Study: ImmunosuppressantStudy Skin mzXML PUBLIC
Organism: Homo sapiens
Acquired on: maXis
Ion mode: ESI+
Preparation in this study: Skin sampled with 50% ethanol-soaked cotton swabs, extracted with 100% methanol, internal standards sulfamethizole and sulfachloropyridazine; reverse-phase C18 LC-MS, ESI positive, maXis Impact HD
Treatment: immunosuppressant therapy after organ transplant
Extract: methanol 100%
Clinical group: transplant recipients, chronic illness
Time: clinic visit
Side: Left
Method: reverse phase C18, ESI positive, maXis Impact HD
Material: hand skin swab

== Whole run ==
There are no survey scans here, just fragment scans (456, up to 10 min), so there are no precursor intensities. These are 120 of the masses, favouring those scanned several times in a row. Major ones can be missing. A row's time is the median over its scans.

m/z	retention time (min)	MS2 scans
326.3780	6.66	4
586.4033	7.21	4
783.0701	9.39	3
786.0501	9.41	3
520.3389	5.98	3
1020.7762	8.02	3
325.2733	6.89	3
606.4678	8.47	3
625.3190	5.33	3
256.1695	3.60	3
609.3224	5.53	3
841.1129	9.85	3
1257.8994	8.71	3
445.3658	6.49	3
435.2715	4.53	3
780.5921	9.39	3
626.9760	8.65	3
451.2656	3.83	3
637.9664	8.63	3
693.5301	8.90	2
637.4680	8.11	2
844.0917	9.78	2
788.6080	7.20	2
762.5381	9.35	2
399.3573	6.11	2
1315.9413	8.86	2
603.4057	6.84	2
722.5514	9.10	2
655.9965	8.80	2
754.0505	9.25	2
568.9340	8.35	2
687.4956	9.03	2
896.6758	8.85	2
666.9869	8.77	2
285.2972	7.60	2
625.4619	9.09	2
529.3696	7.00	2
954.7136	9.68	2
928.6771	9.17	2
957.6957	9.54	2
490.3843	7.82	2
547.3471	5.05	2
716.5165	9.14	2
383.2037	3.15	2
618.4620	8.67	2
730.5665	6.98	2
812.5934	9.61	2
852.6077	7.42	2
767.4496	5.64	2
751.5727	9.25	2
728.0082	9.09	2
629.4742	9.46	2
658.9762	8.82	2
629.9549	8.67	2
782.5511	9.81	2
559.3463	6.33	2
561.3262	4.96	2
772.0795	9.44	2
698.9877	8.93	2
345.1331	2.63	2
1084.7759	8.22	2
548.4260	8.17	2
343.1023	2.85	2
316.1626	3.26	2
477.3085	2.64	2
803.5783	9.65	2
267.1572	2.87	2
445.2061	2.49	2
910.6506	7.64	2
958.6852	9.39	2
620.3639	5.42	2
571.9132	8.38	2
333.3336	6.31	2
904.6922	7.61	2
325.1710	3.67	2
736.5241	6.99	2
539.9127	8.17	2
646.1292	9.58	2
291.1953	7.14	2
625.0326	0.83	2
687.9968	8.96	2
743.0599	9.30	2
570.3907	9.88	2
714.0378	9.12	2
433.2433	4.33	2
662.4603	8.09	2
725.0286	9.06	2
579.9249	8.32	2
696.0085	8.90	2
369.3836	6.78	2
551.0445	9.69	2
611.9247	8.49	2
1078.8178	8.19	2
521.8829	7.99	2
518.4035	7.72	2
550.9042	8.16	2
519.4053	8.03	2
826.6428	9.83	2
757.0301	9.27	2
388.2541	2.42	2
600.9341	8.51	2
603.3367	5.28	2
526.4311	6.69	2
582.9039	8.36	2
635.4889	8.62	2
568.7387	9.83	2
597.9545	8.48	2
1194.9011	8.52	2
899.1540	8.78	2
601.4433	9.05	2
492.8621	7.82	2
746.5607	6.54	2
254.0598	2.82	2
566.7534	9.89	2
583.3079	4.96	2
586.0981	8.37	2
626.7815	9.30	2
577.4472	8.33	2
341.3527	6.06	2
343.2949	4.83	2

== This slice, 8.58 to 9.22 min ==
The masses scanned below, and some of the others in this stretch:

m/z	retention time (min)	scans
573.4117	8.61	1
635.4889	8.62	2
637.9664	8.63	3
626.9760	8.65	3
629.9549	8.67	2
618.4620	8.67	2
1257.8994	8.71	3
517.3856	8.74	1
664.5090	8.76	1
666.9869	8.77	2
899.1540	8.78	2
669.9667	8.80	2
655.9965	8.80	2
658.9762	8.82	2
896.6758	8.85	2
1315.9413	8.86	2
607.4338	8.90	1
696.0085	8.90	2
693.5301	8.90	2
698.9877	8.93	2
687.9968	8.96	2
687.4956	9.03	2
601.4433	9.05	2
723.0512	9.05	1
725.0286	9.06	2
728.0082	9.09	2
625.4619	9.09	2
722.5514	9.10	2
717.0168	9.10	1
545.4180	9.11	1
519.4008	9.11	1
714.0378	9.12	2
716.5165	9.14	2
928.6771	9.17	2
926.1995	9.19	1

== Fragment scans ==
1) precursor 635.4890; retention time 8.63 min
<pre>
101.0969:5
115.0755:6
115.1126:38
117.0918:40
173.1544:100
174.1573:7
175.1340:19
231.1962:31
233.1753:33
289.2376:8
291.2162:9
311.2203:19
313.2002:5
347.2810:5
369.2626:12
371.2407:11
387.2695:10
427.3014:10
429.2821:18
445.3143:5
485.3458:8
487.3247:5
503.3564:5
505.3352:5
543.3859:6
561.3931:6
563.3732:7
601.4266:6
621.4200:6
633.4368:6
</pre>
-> Ion formula probably C38H67O7+. This scan alone may not settle the call.
Assigned peaks:
  m/z 485.3458 C27H49O7+
  m/z 445.3143 C24H45O7+
  m/z 429.2821 C23H41O7+
  m/z 371.2407 C20H35O6+
  m/z 369.2626 C21H37O5+
  m/z 347.2810 C19H39O5+
  m/z 313.2002 C17H29O5+
  m/z 311.2203 C18H31O4+
  m/z 291.2162 C15H31O5+
  m/z 289.2376 C16H33O4+
  m/z 233.1753 C12H25O4+
  m/z 231.1962 C13H27O3+
  m/z 175.1340 C9H19O3+
  m/z 173.1544 C10H21O2+
  m/z 117.0918 C6H13O2+
  m/z 115.1126 C7H15O+
  m/z 115.0755 C6H11O2+
  m/z 101.0969 C6H13O+

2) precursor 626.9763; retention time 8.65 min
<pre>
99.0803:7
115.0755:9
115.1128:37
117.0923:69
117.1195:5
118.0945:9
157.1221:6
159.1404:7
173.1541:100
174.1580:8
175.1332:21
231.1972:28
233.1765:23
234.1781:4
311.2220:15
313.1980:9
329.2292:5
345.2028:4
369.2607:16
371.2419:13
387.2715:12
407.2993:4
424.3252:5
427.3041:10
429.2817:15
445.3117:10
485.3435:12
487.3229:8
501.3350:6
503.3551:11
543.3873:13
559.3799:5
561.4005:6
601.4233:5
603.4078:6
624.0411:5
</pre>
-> By mass alone: 173.1541 C10H21O2+, 115.1128 C7H15O+.

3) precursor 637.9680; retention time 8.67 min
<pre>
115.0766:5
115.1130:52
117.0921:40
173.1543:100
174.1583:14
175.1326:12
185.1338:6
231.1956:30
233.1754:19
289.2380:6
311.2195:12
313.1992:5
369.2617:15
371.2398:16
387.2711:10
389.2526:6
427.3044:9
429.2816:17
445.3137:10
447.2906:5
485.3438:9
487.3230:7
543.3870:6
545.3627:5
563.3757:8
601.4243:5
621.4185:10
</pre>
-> By mass alone: 173.1543 C10H21O2+, 117.0921 C6H13O2+.

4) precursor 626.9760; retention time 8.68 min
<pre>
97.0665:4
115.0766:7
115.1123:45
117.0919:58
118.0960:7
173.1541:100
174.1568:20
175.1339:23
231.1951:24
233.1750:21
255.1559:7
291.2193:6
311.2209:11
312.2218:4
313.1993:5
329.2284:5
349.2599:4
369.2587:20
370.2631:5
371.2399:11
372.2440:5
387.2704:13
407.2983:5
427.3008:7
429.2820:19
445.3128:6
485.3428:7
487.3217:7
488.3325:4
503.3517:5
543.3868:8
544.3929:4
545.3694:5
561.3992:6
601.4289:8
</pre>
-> By mass alone: 173.1541 C10H21O2+, 117.0919 C6H13O2+, 115.1123 C7H15O+.

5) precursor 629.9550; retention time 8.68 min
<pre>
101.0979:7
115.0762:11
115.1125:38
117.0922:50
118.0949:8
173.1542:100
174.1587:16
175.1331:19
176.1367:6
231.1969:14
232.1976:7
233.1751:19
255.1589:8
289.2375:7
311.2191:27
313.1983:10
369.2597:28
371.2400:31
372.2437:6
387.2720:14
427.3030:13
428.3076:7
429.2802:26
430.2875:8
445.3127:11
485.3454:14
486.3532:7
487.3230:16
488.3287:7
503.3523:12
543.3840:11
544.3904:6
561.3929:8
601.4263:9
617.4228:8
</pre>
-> By mass alone: 173.1542 C10H21O2+, 115.1125 C7H15O+, 115.0762 C6H11O2+.

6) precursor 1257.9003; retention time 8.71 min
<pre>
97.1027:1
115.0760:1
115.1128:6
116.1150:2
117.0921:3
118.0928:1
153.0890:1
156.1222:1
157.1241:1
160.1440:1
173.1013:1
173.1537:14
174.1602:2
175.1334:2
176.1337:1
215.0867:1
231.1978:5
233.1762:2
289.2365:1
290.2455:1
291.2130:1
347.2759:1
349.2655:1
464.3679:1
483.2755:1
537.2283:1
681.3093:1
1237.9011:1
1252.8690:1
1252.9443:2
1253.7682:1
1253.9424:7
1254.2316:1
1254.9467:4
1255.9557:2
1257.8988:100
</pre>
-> By mass alone: 174.1602 C8H20N3O+, 160.1440 C7H18N3O+, 117.0921 C6H13O2+, 115.1128 C7H15O+, 115.0760 C6H11O2+.

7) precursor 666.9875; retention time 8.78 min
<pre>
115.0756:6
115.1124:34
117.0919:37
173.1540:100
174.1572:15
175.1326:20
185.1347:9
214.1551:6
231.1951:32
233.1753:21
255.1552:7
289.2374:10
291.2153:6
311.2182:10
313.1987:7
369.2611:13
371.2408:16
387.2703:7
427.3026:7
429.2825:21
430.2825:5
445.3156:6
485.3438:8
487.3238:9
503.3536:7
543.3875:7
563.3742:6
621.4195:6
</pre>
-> By mass alone: 117.0919 C6H13O2+, 115.1124 C7H15O+.

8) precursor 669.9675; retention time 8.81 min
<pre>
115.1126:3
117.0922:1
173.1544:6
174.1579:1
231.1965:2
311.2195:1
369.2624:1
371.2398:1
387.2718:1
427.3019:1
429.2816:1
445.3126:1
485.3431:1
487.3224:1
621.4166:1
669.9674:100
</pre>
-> By mass alone: 173.1544 C10H21O2+, 115.1126 C7H15O+.

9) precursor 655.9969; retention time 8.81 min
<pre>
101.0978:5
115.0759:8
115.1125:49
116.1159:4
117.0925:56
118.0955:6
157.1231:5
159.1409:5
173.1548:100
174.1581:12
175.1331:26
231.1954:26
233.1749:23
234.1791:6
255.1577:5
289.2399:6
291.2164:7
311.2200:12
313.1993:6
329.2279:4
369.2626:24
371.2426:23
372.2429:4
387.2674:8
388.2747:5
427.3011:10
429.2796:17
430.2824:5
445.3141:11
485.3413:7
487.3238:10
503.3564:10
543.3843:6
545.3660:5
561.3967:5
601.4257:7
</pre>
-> By mass alone: 173.1548 C10H21O2+, 115.1125 C7H15O+, 115.0759 C6H11O2+.

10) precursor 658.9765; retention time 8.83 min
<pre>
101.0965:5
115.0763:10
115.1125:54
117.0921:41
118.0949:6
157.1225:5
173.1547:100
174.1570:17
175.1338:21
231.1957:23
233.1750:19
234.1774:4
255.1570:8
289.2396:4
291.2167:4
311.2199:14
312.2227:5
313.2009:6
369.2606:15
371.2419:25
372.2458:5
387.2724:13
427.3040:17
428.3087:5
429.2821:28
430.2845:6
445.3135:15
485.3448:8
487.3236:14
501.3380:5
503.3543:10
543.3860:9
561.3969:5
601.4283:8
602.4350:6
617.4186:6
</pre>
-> By mass alone: 173.1547 C10H21O2+, 115.1125 C7H15O+, 115.0763 C6H11O2+.

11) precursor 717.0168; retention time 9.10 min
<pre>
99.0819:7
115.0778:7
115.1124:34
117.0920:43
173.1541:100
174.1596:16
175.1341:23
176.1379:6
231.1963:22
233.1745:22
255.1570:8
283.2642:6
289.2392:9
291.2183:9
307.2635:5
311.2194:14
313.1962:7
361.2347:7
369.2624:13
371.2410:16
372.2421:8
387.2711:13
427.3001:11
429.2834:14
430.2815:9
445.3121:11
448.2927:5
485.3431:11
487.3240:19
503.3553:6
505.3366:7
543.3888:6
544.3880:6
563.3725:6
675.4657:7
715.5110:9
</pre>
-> By mass alone: 173.1541 C10H21O2+, 117.0920 C6H13O2+, 115.1124 C7H15O+.

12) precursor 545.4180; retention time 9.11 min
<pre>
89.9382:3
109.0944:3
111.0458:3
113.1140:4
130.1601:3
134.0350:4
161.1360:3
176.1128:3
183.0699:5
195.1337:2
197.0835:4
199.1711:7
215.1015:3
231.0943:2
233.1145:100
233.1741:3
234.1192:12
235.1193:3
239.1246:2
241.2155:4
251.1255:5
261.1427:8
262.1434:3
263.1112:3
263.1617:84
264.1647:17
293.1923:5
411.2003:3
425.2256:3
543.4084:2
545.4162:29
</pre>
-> Ion formula probably C34H57O5+. This scan alone may not settle the call. Some main peaks are unassigned, so the spectrum may be mixed.

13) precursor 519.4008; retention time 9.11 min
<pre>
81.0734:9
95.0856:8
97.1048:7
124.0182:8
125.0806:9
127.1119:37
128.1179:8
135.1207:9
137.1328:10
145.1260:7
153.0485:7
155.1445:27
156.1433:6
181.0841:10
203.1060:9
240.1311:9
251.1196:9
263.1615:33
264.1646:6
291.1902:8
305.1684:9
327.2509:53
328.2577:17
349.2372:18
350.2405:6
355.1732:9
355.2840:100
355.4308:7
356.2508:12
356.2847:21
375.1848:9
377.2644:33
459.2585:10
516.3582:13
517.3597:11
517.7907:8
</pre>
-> Ion C30H56NaO5+, likely [M+Na]+ of C30H56O5; structure open. Class: Fatty Acyls. This scan alone may not settle the call.
Assigned peaks:
  m/z 377.2644 C21H38NaO4+
  m/z 349.2372 C19H34NaO4+
  m/z 327.2509 C17H36NaO4+
  m/z 263.1615 C14H24NaO3+
  m/z 203.1060 C13H15O2+
  m/z 181.0841 C8H14NaO3+
  m/z 137.1328 C10H17+
  m/z 127.1119 C8H15O+
  m/z 95.0856 C7H11+

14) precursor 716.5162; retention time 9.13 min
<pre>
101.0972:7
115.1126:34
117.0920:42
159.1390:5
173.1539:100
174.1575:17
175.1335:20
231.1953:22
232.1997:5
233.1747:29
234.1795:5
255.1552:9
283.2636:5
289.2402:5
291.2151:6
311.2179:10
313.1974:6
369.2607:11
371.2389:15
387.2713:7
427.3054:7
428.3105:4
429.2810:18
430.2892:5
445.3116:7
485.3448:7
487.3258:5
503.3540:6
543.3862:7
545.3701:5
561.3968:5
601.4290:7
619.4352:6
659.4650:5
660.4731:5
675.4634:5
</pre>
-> By mass alone: 117.0920 C6H13O2+, 115.1126 C7H15O+.

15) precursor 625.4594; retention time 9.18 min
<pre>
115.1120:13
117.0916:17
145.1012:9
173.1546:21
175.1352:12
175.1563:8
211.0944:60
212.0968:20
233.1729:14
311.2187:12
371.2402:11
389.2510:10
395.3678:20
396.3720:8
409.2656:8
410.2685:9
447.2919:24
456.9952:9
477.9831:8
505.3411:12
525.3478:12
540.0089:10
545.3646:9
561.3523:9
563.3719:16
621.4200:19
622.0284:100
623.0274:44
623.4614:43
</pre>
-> By mass alone: 173.1546 C10H21O2+, 145.1012 C11H13+, 117.0916 C6H13O2+.

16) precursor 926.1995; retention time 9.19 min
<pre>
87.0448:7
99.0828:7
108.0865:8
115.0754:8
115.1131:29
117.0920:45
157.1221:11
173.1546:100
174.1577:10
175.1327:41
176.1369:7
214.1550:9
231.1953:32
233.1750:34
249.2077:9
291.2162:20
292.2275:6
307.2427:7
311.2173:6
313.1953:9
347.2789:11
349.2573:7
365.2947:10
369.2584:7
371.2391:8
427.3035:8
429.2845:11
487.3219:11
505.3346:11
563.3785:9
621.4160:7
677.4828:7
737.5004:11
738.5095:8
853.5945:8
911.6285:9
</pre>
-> By mass alone: 173.1546 C10H21O2+, 117.0920 C6H13O2+, 87.0448 C4H7O2+.

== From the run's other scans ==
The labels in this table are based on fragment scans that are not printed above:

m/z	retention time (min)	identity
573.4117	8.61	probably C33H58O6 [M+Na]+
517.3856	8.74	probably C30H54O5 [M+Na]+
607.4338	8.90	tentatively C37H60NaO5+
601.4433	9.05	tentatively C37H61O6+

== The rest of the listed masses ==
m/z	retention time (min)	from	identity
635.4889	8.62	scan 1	tentatively C38H67O7+
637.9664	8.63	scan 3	no label
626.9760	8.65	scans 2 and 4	no label
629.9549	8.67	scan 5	no label
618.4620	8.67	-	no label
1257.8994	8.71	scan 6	no label
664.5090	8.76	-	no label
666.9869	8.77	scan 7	no label
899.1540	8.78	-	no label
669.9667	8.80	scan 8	no label
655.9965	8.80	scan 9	no label
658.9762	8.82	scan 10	no label
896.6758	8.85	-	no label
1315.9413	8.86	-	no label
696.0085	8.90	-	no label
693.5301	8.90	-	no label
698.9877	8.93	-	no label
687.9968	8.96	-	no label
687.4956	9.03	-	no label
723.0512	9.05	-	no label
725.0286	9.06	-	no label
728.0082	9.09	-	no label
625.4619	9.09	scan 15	no label
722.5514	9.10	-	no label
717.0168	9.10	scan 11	no label
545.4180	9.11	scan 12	tentatively C34H57O5+ (the spectrum may be mixed)
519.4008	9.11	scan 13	probably C30H56O5 [M+Na]+
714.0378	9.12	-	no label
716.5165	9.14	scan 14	no label
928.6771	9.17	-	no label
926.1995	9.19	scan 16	no label